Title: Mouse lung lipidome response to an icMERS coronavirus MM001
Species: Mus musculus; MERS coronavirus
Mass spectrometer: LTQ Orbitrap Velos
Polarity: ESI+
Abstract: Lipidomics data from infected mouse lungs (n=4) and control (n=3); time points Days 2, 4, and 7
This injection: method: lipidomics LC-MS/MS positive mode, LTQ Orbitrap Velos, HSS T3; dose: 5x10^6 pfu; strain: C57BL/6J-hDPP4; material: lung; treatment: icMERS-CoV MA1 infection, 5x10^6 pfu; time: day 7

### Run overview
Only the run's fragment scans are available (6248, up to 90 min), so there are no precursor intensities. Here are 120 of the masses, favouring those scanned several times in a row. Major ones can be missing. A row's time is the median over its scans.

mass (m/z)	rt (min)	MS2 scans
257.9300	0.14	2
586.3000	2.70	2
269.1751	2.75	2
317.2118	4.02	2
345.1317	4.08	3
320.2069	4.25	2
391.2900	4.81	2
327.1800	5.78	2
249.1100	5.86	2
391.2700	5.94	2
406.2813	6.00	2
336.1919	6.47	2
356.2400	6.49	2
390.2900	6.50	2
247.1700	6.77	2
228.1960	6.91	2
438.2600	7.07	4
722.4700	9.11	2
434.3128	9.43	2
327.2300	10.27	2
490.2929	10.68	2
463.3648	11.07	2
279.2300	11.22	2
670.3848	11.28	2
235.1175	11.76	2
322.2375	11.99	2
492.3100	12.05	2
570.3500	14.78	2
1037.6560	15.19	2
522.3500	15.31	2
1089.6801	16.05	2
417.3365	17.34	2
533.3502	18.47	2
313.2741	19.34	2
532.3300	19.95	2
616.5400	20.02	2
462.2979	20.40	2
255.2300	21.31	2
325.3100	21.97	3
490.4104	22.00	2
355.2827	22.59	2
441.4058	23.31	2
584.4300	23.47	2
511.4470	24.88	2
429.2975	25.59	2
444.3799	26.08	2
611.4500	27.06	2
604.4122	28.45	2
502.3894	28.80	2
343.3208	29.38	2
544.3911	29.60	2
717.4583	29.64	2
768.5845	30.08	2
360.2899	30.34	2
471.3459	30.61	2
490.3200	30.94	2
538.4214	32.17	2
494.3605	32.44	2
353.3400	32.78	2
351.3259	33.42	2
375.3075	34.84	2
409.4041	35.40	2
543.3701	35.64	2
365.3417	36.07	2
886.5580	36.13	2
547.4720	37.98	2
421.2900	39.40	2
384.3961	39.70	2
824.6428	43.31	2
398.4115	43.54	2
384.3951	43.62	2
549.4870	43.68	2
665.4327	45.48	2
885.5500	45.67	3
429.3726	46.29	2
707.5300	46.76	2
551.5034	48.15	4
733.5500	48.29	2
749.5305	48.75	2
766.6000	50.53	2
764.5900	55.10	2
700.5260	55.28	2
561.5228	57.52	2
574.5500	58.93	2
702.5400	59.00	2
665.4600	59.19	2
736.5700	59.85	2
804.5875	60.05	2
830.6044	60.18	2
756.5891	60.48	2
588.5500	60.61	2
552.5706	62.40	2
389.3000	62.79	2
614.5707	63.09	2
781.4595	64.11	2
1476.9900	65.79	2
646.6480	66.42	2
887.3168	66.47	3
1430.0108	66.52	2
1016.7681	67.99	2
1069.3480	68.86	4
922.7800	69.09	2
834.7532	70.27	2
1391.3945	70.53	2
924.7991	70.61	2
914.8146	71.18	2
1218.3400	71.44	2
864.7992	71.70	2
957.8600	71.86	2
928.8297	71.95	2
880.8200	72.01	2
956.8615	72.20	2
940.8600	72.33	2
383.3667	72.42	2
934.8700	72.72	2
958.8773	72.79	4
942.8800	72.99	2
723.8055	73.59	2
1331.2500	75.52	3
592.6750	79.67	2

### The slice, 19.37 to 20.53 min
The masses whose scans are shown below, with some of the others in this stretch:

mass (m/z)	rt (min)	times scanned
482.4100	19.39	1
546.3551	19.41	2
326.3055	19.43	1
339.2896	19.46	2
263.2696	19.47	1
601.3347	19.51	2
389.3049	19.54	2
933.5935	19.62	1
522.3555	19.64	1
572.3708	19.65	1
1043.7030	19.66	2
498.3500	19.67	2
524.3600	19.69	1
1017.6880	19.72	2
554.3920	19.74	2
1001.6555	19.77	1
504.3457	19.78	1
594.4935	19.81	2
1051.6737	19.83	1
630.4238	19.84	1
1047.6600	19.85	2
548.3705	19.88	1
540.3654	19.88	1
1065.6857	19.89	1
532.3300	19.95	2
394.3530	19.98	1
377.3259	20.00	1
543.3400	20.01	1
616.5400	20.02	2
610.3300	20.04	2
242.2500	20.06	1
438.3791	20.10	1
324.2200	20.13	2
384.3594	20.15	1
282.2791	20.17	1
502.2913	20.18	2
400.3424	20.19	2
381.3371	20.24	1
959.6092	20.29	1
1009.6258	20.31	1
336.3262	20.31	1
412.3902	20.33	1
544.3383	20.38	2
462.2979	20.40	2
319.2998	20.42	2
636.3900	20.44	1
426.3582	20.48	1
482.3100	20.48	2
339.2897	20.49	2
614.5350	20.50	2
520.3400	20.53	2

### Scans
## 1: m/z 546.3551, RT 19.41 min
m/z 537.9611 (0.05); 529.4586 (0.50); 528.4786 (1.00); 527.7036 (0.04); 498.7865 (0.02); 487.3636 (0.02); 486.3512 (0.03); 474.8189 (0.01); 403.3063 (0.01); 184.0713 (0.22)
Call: Ion formula C28H53NO7P+; adduct and structure open. This scan alone may not settle the call. Much of the strong signal is not assigned to this ion.

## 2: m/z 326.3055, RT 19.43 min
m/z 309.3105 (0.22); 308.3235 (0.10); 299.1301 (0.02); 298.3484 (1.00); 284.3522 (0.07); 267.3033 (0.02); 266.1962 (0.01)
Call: Tentative composition C20H40NO2+. This scan alone may not settle the call. Much of the strong signal is not assigned to this ion.

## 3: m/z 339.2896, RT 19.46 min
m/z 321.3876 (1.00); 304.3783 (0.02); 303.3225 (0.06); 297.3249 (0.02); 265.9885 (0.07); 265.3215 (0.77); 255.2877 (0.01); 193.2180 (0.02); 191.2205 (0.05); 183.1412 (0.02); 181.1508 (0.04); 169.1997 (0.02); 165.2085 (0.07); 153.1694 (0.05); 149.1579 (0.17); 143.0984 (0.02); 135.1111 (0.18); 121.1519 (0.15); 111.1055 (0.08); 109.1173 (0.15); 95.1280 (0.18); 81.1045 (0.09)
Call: Ion formula C21H39O3+; adduct and structure open. This scan alone may not settle the call. Much of the strong signal is not assigned to this ion.

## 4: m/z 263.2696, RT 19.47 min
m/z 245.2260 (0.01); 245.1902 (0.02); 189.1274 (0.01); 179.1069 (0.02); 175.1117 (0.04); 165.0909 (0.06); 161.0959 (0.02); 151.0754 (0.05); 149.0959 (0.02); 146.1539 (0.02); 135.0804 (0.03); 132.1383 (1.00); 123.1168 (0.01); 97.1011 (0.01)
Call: Tentative composition C14H35N2O2+.
Assigned peaks:
m/z 132.1383 C7H18NO+

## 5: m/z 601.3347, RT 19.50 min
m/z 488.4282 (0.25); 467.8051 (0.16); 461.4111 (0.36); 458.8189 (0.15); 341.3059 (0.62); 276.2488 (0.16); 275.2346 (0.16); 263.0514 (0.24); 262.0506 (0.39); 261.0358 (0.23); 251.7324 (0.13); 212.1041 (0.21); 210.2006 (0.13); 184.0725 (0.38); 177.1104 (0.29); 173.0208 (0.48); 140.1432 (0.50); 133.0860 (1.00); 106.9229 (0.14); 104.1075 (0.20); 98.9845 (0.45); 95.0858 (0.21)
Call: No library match. No formula scored well. Small ions: 140.1432 C9H18N+, 104.1075 C5H14NO+, 95.0858 C7H11+. Commonly read as 104.1075 (choline), though other structures fit.

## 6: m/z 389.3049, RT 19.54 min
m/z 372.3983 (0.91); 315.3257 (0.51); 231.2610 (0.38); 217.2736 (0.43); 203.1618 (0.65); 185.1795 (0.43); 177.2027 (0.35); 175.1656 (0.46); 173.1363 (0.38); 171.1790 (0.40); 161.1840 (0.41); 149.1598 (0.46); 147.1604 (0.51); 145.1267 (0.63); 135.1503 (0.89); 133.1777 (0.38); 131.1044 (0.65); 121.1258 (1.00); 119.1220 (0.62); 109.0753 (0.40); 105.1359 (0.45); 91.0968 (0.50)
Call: Ion formula C25H41O3+; adduct and structure open. This scan alone may not settle the call. Much of the strong signal is not assigned to this ion.

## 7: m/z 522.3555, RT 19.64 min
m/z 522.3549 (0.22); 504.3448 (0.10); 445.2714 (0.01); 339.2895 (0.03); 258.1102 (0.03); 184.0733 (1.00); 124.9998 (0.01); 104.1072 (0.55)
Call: Fragments are those of a lysophosphatidylcholine. Mass fits LPC 18:1, C26H52NO7P, as [M+H]+.
Assigned peaks:
m/z 522.3549 C26H53NO7P+ (precursor)
m/z 504.3448 C26H51NO6P+ loss of H2O
m/z 184.0733 C5H15NO4P+
m/z 104.1072 C5H14NO+

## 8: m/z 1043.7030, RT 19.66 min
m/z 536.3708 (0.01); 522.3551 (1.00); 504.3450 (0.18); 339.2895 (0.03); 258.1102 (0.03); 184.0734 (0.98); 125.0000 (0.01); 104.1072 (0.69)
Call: Elutes with scan 7, and the two masses fit one molecule, C26H52NO7P, as [M+H]+ there and [2M+H]+ here. So this ion is probably C52H105N2O14P2+.
Assigned peaks:
m/z 184.0734 C5H15NO4P+
m/z 104.1072 C5H14NO+

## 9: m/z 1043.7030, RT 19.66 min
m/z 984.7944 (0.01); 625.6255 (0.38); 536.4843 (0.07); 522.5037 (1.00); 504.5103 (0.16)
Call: Elutes with scan 7, and the two masses fit one molecule, C26H52NO7P, as [M+H]+ there and [2M+H]+ here. So this ion is probably C52H105N2O14P2+.

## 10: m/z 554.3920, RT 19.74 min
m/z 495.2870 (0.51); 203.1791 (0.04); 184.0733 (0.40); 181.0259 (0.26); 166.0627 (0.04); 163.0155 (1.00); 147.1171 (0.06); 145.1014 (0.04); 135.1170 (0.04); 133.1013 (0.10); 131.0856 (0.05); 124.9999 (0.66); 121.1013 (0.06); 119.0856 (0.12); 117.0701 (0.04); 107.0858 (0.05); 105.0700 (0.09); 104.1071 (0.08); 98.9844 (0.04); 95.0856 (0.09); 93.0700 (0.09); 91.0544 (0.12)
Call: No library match. No formula scored well. Small ions: 147.1171 C11H15+, 133.1013 C10H13+, 131.0856 C10H11+, 121.1013 C9H13+, 119.0856 C9H11+, 105.0700 C8H9+, 104.1071 C5H14NO+, 95.0856 C7H11+, 93.0700 C7H9+, 91.0544 C7H7+.

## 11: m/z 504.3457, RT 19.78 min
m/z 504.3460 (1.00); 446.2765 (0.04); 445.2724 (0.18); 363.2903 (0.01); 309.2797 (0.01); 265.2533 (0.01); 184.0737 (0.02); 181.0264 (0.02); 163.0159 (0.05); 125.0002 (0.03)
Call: Ion formula C26H51NO6P+; adduct and structure open. Class: Glycerophospholipids.
Assigned peaks:
m/z 504.3460 C26H51NO6P+ (precursor)
m/z 445.2724 C23H42O6P+ loss of C3H9N
m/z 265.2533 C18H33O+
m/z 184.0737 C5H15NO4P+
m/z 181.0264 C5H10O5P+
m/z 163.0159 C5H8O4P+
m/z 125.0002 C2H6O4P+

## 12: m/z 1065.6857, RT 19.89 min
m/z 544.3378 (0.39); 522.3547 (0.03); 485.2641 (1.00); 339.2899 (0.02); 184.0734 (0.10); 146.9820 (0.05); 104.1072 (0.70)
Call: Ion formula C52H104N2NaO14P2+; adduct and structure open. Class: Glycerophospholipids.
Assigned peaks:
m/z 146.9820 C2H5NaO4P+
m/z 104.1072 C5H14NO+

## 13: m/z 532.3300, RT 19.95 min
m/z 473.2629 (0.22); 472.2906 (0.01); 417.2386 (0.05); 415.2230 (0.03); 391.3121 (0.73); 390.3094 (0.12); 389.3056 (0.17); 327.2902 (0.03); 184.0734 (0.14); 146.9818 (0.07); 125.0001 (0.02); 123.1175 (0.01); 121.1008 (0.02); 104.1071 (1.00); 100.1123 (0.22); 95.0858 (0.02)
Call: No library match. No formula scored well. Precursor loses C2H8NO4P to 391.3121. Small ions: 104.1071 C5H14NO+, 100.1123 C6H14N+. Commonly read as 104.1071 (choline), though other structures fit.

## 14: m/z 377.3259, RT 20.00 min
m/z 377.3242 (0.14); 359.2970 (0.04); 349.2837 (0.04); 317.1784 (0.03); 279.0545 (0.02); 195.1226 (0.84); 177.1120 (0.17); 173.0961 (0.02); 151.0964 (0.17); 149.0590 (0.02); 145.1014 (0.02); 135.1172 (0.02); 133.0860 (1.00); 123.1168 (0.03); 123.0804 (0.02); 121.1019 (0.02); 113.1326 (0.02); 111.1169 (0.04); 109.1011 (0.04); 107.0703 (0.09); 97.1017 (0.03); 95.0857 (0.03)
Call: C21H45O5+; most likely C21H44O5 as [M+H]+. No structure assigned. Class: Organooxygen compounds.
Assigned peaks:
m/z 377.3242 C21H45O5+ (precursor)
m/z 195.1226 C8H19O5+
m/z 151.0964 C6H15O4+
m/z 111.1169 C8H15+
m/z 109.1011 C8H13+
m/z 107.0703 C4H11O3+

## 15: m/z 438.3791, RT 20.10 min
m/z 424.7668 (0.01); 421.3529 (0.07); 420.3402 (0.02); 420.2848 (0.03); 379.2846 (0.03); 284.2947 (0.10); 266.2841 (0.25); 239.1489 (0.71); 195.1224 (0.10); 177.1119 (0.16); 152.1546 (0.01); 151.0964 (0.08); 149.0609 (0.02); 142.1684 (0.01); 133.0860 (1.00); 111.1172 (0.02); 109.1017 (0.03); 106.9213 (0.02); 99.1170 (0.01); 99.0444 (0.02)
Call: C23H52NO6+; most likely C23H48O6 as [M+NH4]+. No structure assigned.
Assigned peaks:
m/z 421.3529 C23H49O6+ loss of NH3
m/z 239.1489 C10H23O6+
m/z 195.1224 C8H19O5+
m/z 151.0964 C6H15O4+
Structure candidates for C23H48O6 [M+NH4]+, most likely first:
2-[2-[2-[2-(2-tridecoxyethoxy)ethoxy]ethoxy]ethoxy]ethanol, CCCCCCCCCCCCCOCCOCCOCCOCCOCCO (0.13)
CCCCCCCCCCCC(C)OCCOCCOCCOCCOCCO (in silico) (0.12)
other (0.75)

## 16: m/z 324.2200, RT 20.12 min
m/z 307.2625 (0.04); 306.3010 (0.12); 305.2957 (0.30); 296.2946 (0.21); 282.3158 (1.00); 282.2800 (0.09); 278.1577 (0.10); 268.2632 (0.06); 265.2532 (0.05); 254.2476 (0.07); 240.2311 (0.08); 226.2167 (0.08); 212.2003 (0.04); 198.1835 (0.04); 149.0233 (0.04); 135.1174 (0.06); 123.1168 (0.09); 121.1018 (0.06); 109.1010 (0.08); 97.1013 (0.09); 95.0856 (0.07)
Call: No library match. No formula scored well. Small ions: 135.1174 C10H15+, 123.1168 C9H15+, 121.1018 C9H13+, 109.1010 C8H13+, 97.1013 C7H13+, 95.0856 C7H11+.

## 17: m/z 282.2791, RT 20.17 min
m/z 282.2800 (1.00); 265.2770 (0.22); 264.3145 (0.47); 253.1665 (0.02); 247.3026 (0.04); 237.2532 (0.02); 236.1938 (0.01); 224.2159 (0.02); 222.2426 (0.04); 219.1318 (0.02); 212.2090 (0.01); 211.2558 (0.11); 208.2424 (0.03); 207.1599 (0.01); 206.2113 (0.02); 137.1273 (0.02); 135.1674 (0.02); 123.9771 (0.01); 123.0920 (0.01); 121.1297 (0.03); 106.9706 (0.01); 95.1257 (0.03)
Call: Tentative composition C18H36NO+.

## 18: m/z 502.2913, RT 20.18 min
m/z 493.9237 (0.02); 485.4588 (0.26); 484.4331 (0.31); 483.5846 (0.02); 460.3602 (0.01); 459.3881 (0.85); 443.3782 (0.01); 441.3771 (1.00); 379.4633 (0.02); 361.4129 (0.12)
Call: Ion formula C23H46NNaO7P+; adduct and structure open. This scan alone may not settle the call. Much of the strong signal is not assigned to this ion.

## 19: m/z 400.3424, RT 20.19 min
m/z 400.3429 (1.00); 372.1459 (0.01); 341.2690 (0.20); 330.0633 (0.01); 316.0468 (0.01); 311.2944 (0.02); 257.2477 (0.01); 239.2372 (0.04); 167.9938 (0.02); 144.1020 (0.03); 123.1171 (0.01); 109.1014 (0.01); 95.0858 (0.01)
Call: Ion formula C23H46NO4+; adduct and structure open. Class: Fatty Acyls.
Assigned peaks:
m/z 400.3429 C23H46NO4+ (precursor)
m/z 341.2690 C20H37O4+ loss of C3H9N
m/z 311.2944 C20H39O2+ loss of C3H7NO2
m/z 239.2372 C16H31O+
m/z 144.1020 C7H14NO2+

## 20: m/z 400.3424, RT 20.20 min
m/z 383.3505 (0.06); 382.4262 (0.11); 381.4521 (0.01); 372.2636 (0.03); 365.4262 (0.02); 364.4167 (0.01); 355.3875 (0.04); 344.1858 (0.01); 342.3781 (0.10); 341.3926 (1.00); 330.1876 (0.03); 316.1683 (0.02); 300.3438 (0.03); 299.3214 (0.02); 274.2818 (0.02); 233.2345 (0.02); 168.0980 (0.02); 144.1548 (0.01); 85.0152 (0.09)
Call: Tentative composition C23H46NO4+.

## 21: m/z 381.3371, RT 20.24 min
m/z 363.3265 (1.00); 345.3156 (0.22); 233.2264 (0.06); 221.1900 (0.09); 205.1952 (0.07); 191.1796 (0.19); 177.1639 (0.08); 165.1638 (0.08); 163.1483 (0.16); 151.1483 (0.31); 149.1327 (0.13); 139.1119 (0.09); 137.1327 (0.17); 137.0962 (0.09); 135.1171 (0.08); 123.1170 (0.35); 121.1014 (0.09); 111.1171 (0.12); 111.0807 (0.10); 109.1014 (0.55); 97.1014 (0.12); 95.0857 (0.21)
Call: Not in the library, but it fragments like FA 22:1 offset by +42.0106 = +C2H2O. So [M+H]+ of C24H44O3. The formula is firmer than the structure.
Assigned peaks:
m/z 363.3265 C24H43O2+ loss of H2O
m/z 345.3156 C24H41O+ loss of 2 H2O
m/z 233.2264 C17H29+
m/z 221.1900 C15H25O+
m/z 205.1952 C15H25+
m/z 191.1796 C14H23+
m/z 177.1639 C13H21+
m/z 165.1638 C12H21+
m/z 163.1483 C12H19+
m/z 151.1483 C11H19+
m/z 149.1327 C11H17+
m/z 139.1119 C9H15O+
m/z 137.1327 C10H17+
m/z 137.0962 C9H13O+
m/z 135.1171 C10H15+
m/z 123.1170 C9H15+
m/z 121.1014 C9H13+
m/z 111.1171 C8H15+
m/z 111.0807 C7H11O+
m/z 109.1014 C8H13+
m/z 97.1014 C7H13+
m/z 95.0857 C7H11+

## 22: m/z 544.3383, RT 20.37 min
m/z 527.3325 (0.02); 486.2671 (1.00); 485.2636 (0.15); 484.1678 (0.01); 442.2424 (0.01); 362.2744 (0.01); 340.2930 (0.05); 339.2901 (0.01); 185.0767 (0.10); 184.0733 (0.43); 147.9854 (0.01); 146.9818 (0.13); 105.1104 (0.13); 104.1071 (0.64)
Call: Ion formula C26H52NNaO7P+; adduct and structure open. Class: Glycerophospholipids.
Assigned peaks:
m/z 485.2636 C23H43NaO7P+ loss of C3H9N
m/z 146.9818 C2H5NaO4P+
m/z 104.1071 C5H14NO+

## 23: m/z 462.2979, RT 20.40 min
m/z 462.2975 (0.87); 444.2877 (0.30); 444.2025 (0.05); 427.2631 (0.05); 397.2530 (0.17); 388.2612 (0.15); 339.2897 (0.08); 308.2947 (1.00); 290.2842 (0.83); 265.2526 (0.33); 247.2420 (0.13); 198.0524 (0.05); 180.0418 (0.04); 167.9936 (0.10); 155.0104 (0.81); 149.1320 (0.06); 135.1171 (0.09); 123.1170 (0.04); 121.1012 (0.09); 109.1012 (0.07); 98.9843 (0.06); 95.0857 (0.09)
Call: C23H45NO6P+ fits the precursor's mass; [M+H]+ of C23H44NO6P. Structure not assigned.
Assigned peaks:
m/z 462.2975 C23H45NO6P+ (precursor)
m/z 444.2877 C23H43NO5P+ loss of H2O
m/z 427.2631 C23H40O5P+ loss of H2O + NH3
m/z 397.2530 C22H38O4P+
m/z 388.2612 C20H39NO4P+ loss of C3H6O2
m/z 339.2897 C21H39O3+
m/z 308.2947 C20H38NO+
m/z 290.2842 C20H36N+
m/z 265.2526 C18H33O+
m/z 247.2420 C18H31+
m/z 198.0524 C5H13NO5P+
m/z 180.0418 C5H11NO4P+
m/z 155.0104 C3H8O5P+
m/z 149.1320 C11H17+
m/z 135.1171 C10H15+
m/z 123.1170 C9H15+
m/z 121.1012 C9H13+
m/z 109.1012 C8H13+
m/z 98.9843 H4O4P+
m/z 95.0857 C7H11+

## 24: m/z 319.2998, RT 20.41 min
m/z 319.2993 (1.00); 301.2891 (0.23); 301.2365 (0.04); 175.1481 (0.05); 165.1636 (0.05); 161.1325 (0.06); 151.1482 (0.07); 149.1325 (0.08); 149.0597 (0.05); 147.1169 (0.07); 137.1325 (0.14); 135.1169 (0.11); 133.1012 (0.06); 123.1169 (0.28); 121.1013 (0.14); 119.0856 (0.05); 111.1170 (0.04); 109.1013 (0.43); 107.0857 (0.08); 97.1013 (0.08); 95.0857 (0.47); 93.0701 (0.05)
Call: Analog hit: FA 18:2 | [M+H-H2O]+ | delta +56.0626 | +C4H8. Ion formula C22H39O+. Most simply C4H8 more (longer chain), position undetermined.
Assigned peaks:
m/z 319.2993 C22H39O+ (precursor)
m/z 301.2891 C22H37+ loss of H2O
m/z 175.1481 C13H19+
m/z 165.1636 C12H21+
m/z 161.1325 C12H17+
m/z 151.1482 C11H19+
m/z 149.1325 C11H17+
m/z 147.1169 C11H15+
m/z 137.1325 C10H17+
m/z 135.1169 C10H15+
m/z 133.1012 C10H13+
m/z 123.1169 C9H15+
m/z 121.1013 C9H13+
m/z 119.0856 C9H11+
m/z 111.1170 C8H15+
m/z 109.1013 C8H13+
m/z 107.0857 C8H11+
m/z 97.1013 C7H13+
m/z 95.0857 C7H11+
m/z 93.0701 C7H9+

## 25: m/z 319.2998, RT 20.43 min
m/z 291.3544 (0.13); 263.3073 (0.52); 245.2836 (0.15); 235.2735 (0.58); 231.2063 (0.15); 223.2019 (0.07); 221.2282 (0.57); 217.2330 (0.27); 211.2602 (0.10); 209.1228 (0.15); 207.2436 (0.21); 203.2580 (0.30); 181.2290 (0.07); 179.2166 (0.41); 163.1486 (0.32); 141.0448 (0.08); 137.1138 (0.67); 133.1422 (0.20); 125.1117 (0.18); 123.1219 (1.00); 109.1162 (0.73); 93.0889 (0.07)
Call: Ion formula C22H39O+; adduct and structure open. This scan alone may not settle the call. Much of the strong signal is not assigned to this ion.

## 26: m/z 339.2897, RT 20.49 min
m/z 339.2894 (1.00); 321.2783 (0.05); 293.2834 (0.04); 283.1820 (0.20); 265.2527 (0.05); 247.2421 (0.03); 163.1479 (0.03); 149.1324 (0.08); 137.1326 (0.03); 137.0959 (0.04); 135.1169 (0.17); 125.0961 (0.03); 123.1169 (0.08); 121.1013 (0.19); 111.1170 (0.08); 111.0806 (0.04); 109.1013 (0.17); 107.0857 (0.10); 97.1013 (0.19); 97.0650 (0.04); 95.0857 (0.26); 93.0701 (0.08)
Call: Ion formula C21H39O3+; adduct and structure open.
Assigned peaks:
m/z 339.2894 C21H39O3+ (precursor)
m/z 321.2783 C21H37O2+ loss of H2O
m/z 293.2834 C20H37O+ loss of CH2O2
m/z 265.2527 C18H33O+ loss of C3H6O2
m/z 247.2421 C18H31+ loss of C3H8O3
m/z 163.1479 C12H19+
m/z 149.1324 C11H17+
m/z 137.1326 C10H17+
m/z 137.0959 C9H13O+
m/z 135.1169 C10H15+
m/z 125.0961 C8H13O+
m/z 123.1169 C9H15+
m/z 121.1013 C9H13+
m/z 111.1170 C8H15+
m/z 111.0806 C7H11O+
m/z 109.1013 C8H13+
m/z 107.0857 C8H11+
m/z 97.1013 C7H13+
m/z 97.0650 C6H9O+
m/z 95.0857 C7H11+
m/z 93.0701 C7H9+

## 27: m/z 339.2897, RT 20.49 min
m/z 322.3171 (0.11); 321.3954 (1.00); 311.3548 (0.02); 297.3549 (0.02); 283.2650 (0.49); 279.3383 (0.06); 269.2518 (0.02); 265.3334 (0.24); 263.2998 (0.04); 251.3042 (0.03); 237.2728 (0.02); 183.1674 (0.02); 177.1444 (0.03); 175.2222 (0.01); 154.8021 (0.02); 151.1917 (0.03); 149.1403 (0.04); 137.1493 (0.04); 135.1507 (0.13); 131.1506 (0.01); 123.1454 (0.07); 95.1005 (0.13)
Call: Ion formula C21H39O3+; adduct and structure open. This scan alone may not settle the call.

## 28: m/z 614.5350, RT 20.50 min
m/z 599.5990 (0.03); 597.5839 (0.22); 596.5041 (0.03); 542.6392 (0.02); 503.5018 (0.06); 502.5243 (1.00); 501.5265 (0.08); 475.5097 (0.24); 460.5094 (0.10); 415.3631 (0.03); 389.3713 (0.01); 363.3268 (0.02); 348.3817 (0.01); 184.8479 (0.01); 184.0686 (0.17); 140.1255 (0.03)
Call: Tentative composition C36H72NO6+. This scan alone may not settle the call.

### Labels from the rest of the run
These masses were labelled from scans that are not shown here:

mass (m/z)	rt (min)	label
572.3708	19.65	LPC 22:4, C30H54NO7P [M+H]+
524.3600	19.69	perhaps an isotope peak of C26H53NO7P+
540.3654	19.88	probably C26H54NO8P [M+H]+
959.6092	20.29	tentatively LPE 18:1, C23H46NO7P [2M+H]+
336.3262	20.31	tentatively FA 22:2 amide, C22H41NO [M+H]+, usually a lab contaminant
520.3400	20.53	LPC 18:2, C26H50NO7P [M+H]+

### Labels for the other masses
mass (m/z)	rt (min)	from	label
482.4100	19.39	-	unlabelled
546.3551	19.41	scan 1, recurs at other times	probably C28H53NO7P+ (the spectrum may be mixed) (perhaps background, or a peak's tail)
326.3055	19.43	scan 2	tentatively C20H40NO2+ (the spectrum may be mixed)
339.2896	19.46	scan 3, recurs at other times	probably C21H39O3+ (the spectrum may be mixed) (perhaps background, or a peak's tail)
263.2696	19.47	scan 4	tentatively C14H35N2O2+
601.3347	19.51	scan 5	unlabelled
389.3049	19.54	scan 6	probably C25H41O3+ (the spectrum may be mixed)
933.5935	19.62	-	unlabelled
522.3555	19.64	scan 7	LPC 18:1, C26H52NO7P [M+H]+
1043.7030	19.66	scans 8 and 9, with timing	probably [2M+H]+ of the molecule that gives 522.3555 (LPC 18:1)
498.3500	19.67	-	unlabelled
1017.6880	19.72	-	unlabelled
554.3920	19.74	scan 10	unlabelled
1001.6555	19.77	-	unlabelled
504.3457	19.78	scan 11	C26H51NO6P+
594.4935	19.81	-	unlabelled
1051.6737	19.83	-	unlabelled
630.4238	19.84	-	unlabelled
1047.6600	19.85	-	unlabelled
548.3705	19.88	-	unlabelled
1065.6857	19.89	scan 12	C52H104N2NaO14P2+
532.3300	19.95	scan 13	unlabelled
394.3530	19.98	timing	probably [M+NH4]+ of the molecule that gives 377.3259 (C21H44O5)
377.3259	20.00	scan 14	probably C21H44O5 [M+H]+
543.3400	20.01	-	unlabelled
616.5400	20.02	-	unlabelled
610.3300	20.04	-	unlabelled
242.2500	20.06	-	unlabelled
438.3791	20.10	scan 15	probably C23H48O6 [M+NH4]+
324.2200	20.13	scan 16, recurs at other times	unlabelled (perhaps background, or a peak's tail)
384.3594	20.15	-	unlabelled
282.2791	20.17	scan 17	tentatively C18H36NO+
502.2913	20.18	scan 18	probably C23H46NNaO7P+ (the spectrum may be mixed)
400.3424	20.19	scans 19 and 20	C23H46NO4+
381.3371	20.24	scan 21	probably C24H44O3 [M+H]+
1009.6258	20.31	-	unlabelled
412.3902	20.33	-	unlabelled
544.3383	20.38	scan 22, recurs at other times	C26H52NNaO7P+ (perhaps background, or a peak's tail)
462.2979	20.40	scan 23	probably C23H44NO6P [M+H]+
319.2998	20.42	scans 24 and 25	C22H39O+
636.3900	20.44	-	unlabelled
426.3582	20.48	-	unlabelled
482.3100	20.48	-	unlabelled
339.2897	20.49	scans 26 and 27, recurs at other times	C21H39O3+ (perhaps background, or a peak's tail)
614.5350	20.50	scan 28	tentatively C36H72NO6+

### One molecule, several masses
- At 19.64 min, 2 masses probably come from one molecule, LPC 18:1 (C26H52NO7P): 522.3555 [M+H]+ and 1043.7030 [2M+H]+.
- At 20.00 min, 2 masses probably come from one molecule, C21H44O5: 377.3259 [M+H]+ and 394.3530 [M+NH4]+.